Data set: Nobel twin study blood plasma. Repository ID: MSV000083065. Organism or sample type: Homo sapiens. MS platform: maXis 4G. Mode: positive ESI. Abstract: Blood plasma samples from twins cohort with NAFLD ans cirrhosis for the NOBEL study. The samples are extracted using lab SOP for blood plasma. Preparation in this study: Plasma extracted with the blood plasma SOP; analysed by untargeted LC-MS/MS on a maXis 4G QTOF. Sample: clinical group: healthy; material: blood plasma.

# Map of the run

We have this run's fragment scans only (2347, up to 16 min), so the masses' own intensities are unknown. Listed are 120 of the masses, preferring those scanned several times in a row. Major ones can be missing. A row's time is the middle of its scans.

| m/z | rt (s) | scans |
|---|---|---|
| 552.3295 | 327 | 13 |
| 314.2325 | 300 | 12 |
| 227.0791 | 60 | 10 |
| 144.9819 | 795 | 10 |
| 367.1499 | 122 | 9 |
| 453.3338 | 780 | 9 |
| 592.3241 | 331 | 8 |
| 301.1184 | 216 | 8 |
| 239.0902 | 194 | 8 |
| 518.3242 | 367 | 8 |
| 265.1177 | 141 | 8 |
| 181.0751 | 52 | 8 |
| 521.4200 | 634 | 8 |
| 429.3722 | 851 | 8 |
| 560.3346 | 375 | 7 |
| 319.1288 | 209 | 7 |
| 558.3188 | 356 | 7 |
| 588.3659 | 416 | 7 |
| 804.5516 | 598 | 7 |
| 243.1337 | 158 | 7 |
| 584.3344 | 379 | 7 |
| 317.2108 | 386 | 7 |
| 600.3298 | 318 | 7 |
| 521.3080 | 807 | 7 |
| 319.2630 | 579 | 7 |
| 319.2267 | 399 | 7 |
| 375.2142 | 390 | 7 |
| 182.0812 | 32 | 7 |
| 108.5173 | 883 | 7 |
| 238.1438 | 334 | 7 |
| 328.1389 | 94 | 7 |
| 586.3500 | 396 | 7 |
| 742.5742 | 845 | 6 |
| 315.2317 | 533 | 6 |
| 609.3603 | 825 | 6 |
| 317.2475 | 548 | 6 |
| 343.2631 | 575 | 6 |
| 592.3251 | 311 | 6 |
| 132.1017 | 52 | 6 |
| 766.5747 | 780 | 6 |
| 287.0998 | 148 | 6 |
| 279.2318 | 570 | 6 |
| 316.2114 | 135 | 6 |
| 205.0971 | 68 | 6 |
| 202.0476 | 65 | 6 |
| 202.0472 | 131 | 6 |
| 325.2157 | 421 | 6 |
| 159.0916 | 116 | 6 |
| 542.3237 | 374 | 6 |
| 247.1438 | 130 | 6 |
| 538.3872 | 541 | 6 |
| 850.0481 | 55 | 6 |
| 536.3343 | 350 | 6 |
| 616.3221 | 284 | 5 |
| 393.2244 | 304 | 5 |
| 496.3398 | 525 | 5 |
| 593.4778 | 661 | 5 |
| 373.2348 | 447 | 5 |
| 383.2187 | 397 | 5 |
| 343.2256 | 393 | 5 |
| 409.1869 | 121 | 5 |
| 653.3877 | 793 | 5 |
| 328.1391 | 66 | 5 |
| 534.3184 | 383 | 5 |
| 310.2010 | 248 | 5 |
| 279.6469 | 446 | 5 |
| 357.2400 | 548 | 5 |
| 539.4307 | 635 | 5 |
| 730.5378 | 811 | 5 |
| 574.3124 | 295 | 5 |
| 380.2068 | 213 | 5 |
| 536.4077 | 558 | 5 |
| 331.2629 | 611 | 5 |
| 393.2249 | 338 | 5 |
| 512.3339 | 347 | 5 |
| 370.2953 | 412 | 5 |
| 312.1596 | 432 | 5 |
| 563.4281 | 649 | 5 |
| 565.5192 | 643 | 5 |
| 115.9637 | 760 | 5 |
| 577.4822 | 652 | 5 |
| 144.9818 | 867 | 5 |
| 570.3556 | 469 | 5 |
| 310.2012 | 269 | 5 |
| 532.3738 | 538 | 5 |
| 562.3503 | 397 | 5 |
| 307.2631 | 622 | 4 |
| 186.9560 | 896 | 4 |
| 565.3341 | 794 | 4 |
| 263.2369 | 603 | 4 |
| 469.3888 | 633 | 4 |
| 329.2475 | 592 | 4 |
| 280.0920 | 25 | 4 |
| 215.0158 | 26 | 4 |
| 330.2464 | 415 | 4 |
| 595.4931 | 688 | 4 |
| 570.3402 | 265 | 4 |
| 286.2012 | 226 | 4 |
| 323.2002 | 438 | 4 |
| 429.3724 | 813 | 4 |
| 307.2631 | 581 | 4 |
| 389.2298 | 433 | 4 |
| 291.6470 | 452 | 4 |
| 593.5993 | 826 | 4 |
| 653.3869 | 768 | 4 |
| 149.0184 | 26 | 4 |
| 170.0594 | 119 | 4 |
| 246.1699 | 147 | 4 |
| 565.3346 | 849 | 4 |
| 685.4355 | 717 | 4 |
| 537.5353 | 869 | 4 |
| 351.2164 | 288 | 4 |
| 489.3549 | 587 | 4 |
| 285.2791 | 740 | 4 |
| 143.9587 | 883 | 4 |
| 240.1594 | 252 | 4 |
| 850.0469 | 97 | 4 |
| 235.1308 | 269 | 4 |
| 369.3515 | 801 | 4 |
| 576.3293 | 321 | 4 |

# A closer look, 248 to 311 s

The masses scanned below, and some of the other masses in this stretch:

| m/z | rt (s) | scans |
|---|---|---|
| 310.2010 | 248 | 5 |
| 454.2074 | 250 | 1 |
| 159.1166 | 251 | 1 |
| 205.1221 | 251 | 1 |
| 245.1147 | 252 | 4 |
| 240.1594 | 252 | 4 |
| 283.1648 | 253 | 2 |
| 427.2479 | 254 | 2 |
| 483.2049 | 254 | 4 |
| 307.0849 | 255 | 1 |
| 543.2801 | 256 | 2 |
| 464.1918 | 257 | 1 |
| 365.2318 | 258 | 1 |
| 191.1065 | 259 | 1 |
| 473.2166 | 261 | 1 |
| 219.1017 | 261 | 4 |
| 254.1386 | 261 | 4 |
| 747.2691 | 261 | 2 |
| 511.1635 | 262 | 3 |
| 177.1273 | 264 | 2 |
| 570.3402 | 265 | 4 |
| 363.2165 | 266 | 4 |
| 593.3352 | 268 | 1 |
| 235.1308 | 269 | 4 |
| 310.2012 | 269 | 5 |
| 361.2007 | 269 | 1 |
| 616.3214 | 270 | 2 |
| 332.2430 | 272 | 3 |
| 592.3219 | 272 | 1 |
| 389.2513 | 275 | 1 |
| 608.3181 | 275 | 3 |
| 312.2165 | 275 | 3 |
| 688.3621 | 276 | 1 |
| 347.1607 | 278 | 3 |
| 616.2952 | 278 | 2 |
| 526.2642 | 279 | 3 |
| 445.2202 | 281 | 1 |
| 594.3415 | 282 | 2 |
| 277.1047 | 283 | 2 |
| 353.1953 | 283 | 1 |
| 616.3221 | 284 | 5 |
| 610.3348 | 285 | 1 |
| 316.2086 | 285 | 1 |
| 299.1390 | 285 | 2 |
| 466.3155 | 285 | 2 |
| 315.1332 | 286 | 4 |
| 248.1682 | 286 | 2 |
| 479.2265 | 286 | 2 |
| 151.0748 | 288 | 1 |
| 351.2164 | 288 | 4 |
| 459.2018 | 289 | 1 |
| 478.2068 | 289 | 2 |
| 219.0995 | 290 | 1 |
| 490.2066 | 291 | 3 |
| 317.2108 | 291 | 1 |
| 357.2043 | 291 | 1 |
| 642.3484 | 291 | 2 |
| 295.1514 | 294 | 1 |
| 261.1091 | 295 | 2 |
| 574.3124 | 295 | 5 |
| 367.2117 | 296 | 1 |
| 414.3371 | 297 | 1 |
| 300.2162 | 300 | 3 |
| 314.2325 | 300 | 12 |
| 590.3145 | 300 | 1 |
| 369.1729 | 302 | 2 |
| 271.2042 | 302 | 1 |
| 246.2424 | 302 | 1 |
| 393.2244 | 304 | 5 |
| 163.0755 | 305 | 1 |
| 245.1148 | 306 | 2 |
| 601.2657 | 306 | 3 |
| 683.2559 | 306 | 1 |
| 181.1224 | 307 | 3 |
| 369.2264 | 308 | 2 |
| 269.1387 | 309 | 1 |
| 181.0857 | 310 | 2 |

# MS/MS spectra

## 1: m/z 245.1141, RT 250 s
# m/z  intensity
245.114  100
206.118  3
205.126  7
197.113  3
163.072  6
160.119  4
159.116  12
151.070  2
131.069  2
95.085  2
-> Small ions: 159.116 C12H15+, 95.085 C7H11+. Formula: undetermined. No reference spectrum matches.

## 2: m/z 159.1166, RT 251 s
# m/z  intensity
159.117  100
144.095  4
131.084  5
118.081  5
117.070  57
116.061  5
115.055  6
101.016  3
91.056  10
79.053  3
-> Ion formula C12H15+; adduct and structure open. May be an in-source fragment.
Fragment ions: 159.117 C12H15+ precursor | 117.070 C9H9+ | 79.053 C6H7+

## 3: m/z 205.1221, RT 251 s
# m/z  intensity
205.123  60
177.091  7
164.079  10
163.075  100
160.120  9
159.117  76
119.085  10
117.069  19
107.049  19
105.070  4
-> Tentatively 2-Hydroxyibuprofen, CC(C(=O)O)c1ccc(CC(C)(C)O)cc1 (C13H18O3, [M+H-H2O]+). Likely class: Phenylpropanoic acids.
Chance of each structure for C13H18O3 [M+H-H2O]+: 2-Hydroxyibuprofen, CC(C(=O)O)c1ccc(CC(C)(C)O)cc1: 0.69 | 1-Hydroxyibuprofen, CC(C(=O)O)c1ccc(C(O)C(C)C)cc1: 0.03 | none of these: 0.28
Fragment ions: 205.123 C13H17O2+ precursor | 177.091 C11H13O2+ | 163.075 C10H11O2+ | 159.117 C12H15+ | 119.085 C9H11+ | 117.069 C9H9+ | 107.049 C7H7O+ | 105.070 C8H9+

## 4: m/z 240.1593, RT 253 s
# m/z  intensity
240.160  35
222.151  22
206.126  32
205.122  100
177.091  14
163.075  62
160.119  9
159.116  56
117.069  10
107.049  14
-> Appears at about the same time as scan 3, and together they fit one molecule, C13H18O3, as [M+H-H2O]+ there and [M+NH4]+ here. [M+NH4]+ of C13H18O3; probably 2-Hydroxyibuprofen, CC(C(=O)O)c1ccc(CC(C)(C)O)cc1 or a near isomer. Likely class: Phenylpropanoic acids.
Chance of each structure for C13H18O3 [M+NH4]+: 2-Hydroxyibuprofen, CC(C(=O)O)c1ccc(CC(C)(C)O)cc1: 0.50 | none of these: 0.50
Fragment ions: 240.160 C13H22NO3+ precursor | 205.122 C13H17O2+ | 177.091 C11H13O2+ | 163.075 C10H11O2+ | 159.116 C12H15+ | 117.069 C9H9+ | 107.049 C7H7O+

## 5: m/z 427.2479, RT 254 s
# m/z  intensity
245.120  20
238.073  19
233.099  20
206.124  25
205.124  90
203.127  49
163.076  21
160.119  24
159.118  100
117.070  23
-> Ion formula probably C26H35O5+.

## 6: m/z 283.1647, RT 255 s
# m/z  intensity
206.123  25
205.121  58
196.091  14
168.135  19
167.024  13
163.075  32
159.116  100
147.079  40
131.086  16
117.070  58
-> Ion formula probably C14H23N2O4+.

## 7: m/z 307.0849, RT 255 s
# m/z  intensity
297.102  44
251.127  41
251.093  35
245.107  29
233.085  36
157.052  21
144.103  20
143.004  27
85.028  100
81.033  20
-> Losses from the precursor: C2H2O3 to 233.085. Small ions: 85.028 C4H5O2+, 81.033 C5H5O+. Formula: undetermined. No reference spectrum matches.

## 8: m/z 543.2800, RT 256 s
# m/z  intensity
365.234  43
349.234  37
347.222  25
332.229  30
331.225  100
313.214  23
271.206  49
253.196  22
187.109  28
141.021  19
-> Formula: undetermined. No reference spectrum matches.

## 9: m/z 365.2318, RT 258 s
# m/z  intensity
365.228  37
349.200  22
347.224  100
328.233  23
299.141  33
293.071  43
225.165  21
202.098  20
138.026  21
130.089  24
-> Ion formula probably C21H33O5+. Much of the strong signal is not assigned to this ion.

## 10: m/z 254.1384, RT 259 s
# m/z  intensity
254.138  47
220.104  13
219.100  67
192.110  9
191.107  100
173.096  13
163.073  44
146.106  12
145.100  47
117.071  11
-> Ion formula probably C13H20NO4+. This scan alone may not settle the call.
Fragment ions: 254.138 C13H20NO4+ precursor | 219.100 C13H15O3+ | 191.107 C12H15O2+ | 173.096 C12H13O+ | 145.100 C11H13+

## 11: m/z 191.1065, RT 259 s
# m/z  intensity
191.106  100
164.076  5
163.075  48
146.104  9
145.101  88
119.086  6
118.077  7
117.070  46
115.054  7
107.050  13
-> Ion C12H15O2+, likely [M+H]+ of C12H14O2; structure open.
Fragment ions: 191.106 C12H15O2+ precursor | 163.075 C10H11O2+ | 145.101 C11H13+ | 119.086 C9H11+ | 117.070 C9H9+ | 115.054 C9H7+ | 107.050 C7H7O+

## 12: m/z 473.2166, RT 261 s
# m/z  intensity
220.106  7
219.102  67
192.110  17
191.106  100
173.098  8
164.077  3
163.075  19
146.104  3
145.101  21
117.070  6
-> Ion formula C26H33O8+; adduct and structure open. Likely class: Phenylpropanoic acids.
Fragment ions: 219.102 C13H15O3+ | 191.106 C12H15O2+ | 163.075 C10H11O2+ | 145.101 C11H13+ | 117.070 C9H9+

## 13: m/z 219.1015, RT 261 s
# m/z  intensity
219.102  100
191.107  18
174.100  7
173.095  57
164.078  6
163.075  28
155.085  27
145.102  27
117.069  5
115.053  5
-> Ion formula C13H15O3+; adduct and structure open. This scan alone may not settle the call.
Fragment ions: 219.102 C13H15O3+ precursor | 173.095 C12H13O+ | 163.075 C10H11O2+ | 155.085 C12H11+ | 117.069 C9H9+

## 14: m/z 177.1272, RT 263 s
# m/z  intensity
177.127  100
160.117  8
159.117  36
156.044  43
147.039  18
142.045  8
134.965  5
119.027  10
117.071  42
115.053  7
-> Ion C12H17O+, likely [M+H]+ of C12H16O; structure open.

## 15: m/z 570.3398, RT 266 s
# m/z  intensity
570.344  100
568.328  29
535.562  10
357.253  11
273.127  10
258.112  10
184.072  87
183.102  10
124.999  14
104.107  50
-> Small ions: 104.107 C5H14NO+. Often a marker: 104.107 (choline); isomers are possible. Formula: undetermined. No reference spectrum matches.

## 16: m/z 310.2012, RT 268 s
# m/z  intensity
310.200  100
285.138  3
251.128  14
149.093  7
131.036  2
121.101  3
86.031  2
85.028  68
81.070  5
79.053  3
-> Ion formula C17H28NO4+; adduct and structure open. Likely class: Fatty Acyls.
Fragment ions: 310.200 C17H28NO4+ precursor | 121.101 C9H13+ | 85.028 C4H5O2+ | 81.070 C6H9+

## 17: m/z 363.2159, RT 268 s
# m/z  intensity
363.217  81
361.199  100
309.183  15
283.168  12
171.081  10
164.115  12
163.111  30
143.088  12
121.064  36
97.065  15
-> Ion formula probably C21H31O5+.

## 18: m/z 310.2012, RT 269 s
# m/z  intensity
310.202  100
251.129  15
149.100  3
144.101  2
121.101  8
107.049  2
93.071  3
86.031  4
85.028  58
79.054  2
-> Level 3: CAR 10:3 | C17H27NO4 | [M+H]+. The chain is known only by its carbons and double bonds.
Fragment ions: 310.202 C17H28NO4+ precursor | 144.101 C7H14NO2+ | 121.101 C9H13+ | 85.028 C4H5O2+

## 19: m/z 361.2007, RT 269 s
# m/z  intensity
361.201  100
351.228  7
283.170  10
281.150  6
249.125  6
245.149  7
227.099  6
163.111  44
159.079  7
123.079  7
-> Ion formula C21H29O5+; adduct and structure open.

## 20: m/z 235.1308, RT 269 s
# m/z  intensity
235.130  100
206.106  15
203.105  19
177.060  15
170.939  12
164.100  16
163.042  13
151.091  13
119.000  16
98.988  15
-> Ion formula probably C12H20NaO3+. This ion alone may not settle the call. Much of the strong signal is not assigned to this ion.

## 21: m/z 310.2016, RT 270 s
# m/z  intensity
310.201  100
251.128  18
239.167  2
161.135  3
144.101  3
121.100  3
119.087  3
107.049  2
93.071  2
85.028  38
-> acylcarnitine; CAR 10:3; C17H27NO4; [M+H]+.
Fragment ions: 310.201 C17H28NO4+ precursor | 251.128 C14H19O4+ | 144.101 C7H14NO2+ | 121.100 C9H13+ | 107.049 C7H7O+ | 93.071 C7H9+ | 85.028 C4H5O2+

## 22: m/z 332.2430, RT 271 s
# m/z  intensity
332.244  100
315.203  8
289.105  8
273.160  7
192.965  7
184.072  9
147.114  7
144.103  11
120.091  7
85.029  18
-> CAR 10:0;O, C17H33NO5, [M+H]+; acylcarnitine by its class-specific fragments. The places of the oxygens and of any double bond are not determined.
Fragment ions: 332.244 C17H34NO5+ precursor | 85.029 C4H5O2+

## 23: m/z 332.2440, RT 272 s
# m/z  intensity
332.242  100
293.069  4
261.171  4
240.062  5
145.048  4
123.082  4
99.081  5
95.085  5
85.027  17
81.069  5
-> Lipid: CAR 10:0;O (C17H33NO5, [M+H]+).
Fragment ions: 332.242 C17H34NO5+ precursor | 99.081 C6H11O+ | 95.085 C7H11+

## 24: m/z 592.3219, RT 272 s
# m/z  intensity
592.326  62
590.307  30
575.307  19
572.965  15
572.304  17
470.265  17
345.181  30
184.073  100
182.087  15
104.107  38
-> Ion C28H51NO10P+, likely [M+H]+ of C28H50NO10P; structure open. This scan alone may not settle the call.
Chance of each structure for C28H50NO10P [M+H]+: 2-(prostaglandin H2)-glycero-3-phosphocholine, CCCCCC(O)C=CC1C2CC(OO2)C1CC=CCCCC(=O)OC(CO)COP(=O)([O-])OCC[N+](C)(C)C: 0.29 | 2-(prostaglandin E2)-glycero-3-phosphocholine, CCCCCC(O)C=CC1C(O)CC(=O)C1CC=CCCCC(=O)OC(CO)COP(=O)([O-])OCC[N+](C)(C)C: 0.29 | none of these: 0.42
Fragment ions: 592.326 C28H51NO10P+ precursor | 470.265 C24H41NO6P+ | 345.181 C17H30O5P+ | 184.073 C5H15NO4P+ | 104.107 C5H14NO+

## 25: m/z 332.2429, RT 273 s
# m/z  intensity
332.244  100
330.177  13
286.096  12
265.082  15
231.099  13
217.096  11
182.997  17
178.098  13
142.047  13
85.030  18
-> Ion formula C17H34NO5+; adduct and structure open. This scan alone may not settle the call.

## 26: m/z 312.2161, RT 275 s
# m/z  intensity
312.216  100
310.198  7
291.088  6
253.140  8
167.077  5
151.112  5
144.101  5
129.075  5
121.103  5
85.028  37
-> Ion formula probably C17H30NO4+.

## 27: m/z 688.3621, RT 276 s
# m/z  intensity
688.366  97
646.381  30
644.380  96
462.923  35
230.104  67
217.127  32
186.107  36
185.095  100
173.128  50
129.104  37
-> Small ions: 173.128 C8H17N2O2+. Formula: undetermined. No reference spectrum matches.

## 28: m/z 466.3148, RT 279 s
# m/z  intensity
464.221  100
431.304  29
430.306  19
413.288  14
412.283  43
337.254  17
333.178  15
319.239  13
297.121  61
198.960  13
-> Ion formula C26H44NO6+; adduct and structure open. This scan alone may not settle the call. Much of the strong signal is not assigned to this ion.

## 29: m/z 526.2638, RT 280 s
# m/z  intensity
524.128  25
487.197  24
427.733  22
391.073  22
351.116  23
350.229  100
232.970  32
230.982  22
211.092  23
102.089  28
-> Ion formula probably C26H40NO10+.

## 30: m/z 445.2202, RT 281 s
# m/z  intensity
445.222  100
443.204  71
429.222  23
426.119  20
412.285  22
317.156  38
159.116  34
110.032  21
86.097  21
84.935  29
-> Small ions: 159.116 C12H15+. Formula: undetermined. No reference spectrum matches.

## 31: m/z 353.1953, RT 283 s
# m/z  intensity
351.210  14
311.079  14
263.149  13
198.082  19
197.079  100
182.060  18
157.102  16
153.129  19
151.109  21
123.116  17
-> Ion formula probably C19H29O6+. This scan alone may not settle the call.

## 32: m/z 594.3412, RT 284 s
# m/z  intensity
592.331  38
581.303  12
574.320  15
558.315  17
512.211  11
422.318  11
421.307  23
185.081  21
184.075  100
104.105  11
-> Ion formula probably C28H53NO10P+. This scan alone may not settle the call.
Fragment ions: 421.307 C22H46O5P+ | 184.075 C12H10NO+

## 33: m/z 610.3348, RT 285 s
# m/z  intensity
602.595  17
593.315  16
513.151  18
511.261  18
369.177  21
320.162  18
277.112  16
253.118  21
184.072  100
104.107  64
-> Ion formula probably C28H53NO11P+. This ion alone may not settle the call.

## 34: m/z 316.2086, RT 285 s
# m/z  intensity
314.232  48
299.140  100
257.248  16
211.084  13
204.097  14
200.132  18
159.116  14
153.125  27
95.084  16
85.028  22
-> Small ions: 159.116 C12H15+, 85.028 C4H5O2+. Formula: undetermined. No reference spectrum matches.

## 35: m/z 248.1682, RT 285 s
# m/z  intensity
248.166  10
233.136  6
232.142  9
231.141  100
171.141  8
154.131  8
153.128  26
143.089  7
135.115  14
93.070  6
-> Ion formula probably C12H26NO2S+. This scan alone may not settle the call.
Fragment ions: 248.166 C12H26NO2S+ precursor | 231.141 C12H23O2S+ | 153.128 C10H17O+ | 143.089 C8H15S+ | 93.070 C7H9+

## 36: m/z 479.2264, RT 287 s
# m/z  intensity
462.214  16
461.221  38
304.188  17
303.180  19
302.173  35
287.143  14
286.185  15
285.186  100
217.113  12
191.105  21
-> Ion formula probably C25H35O9+. This scan alone may not settle the call.

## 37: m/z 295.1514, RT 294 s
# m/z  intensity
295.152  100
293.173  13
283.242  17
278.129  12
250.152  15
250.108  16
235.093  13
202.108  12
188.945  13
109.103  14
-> Ion formula probably C14H24NaO5+. This ion alone may not settle the call.

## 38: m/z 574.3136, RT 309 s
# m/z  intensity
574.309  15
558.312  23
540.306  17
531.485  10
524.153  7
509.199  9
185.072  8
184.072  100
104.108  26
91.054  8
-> Ion formula probably C28H49NO9P+.
Chance of each structure for C28H50NO10P [M+H-H2O]+: 2-(prostaglandin E2)-glycero-3-phosphocholine, CCCCCC(O)C=CC1C(O)CC(=O)C1CC=CCCCC(=O)OC(CO)COP(=O)([O-])OCC[N+](C)(C)C: 0.14 | 2-(prostaglandin H2)-glycero-3-phosphocholine, CCCCCC(O)C=CC1C2CC(OO2)C1CC=CCCCC(=O)OC(CO)COP(=O)([O-])OCC[N+](C)(C)C: 0.12 | none of these: 0.74
Fragment ions: 574.309 C28H49NO9P+ precursor | 184.072 C5H15NO4P+ | 91.054 C7H7+

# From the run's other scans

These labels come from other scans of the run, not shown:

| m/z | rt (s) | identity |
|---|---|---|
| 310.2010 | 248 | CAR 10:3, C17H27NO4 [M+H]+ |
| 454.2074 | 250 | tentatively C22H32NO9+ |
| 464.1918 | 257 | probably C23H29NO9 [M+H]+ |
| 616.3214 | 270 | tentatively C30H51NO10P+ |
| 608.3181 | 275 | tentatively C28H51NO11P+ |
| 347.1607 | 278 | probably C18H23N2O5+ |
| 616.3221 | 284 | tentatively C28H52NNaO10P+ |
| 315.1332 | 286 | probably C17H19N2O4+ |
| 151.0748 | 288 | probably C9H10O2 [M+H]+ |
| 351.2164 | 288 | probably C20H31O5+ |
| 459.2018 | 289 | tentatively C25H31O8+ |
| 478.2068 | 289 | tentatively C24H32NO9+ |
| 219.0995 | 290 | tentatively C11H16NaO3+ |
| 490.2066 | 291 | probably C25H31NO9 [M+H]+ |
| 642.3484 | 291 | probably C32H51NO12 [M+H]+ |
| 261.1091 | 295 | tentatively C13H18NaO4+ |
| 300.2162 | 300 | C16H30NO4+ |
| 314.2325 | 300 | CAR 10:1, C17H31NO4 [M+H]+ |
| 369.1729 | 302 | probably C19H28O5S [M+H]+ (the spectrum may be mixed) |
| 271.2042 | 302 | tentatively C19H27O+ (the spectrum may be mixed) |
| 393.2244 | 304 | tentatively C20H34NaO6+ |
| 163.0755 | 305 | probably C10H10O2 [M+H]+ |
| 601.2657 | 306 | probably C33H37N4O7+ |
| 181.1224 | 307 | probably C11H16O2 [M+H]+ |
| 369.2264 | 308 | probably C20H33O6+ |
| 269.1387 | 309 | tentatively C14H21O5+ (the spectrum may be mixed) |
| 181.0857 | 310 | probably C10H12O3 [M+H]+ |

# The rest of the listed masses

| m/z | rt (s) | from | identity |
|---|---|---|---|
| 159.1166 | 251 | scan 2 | probably C12H15+ |
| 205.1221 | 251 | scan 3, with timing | probably [M+H-H2O]+ of the molecule that gives 240.1594 (likely 2-Hydroxyibuprofen or an isomer) |
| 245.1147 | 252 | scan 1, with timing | probably [M+Na]+ of the molecule that gives 240.1594 (likely 2-Hydroxyibuprofen or an isomer) |
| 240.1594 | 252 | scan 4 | likely 2-Hydroxyibuprofen or an isomer, C13H18O3 [M+NH4]+ |
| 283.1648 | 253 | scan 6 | tentatively C14H23N2O4+ |
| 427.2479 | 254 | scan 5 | tentatively C26H35O5+ |
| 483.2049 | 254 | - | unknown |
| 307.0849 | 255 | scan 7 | unknown |
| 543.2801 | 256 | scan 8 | unknown |
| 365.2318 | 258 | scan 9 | tentatively C21H33O5+ (the spectrum may be mixed) |
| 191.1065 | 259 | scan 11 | probably C12H14O2 [M+H]+ |
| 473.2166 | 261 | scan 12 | C26H33O8+ |
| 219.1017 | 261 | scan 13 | probably C13H15O3+ |
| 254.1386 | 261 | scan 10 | tentatively C13H20NO4+ |
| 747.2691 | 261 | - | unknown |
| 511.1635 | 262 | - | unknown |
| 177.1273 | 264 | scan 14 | probably C12H16O [M+H]+ |
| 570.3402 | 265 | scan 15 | unknown |
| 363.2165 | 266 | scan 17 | tentatively C21H31O5+ |
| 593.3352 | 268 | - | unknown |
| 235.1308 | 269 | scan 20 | tentatively C12H20NaO3+ (the spectrum may be mixed) |
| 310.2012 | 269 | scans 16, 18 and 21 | CAR 10:3, C17H27NO4 [M+H]+ |
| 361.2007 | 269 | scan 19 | probably C21H29O5+ |
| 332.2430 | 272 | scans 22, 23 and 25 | CAR 10:0;O, C17H33NO5 [M+H]+ |
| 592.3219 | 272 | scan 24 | probably C28H50NO10P [M+H]+ |
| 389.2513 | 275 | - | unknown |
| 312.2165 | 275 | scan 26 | tentatively C17H30NO4+ |
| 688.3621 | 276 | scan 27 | unknown |
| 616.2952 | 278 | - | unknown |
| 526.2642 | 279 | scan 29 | tentatively C26H40NO10+ |
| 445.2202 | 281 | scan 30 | unknown |
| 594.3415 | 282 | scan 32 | tentatively C28H53NO10P+ |
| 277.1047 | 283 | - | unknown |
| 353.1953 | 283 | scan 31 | tentatively C19H29O6+ |
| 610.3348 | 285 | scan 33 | tentatively C28H53NO11P+ |
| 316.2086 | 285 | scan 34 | unknown |
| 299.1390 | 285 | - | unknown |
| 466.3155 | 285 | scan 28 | probably C26H44NO6+ (the spectrum may be mixed) |
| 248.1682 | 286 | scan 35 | tentatively C12H26NO2S+ |
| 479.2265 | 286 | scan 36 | tentatively C25H35O9+ |
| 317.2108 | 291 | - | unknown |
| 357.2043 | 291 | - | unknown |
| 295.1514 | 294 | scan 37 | tentatively C14H24NaO5+ |
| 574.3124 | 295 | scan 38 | tentatively C28H49NO9P+ |
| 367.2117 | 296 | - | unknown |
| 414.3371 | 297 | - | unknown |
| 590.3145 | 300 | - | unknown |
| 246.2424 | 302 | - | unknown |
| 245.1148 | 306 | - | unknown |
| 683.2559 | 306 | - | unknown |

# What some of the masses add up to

- At 252 s, 3 masses probably come from one molecule, likely 2-Hydroxyibuprofen or an isomer (C13H18O3): 240.1594 [M+NH4]+, 245.1147 [M+Na]+ and 205.1221 [M+H-H2O]+.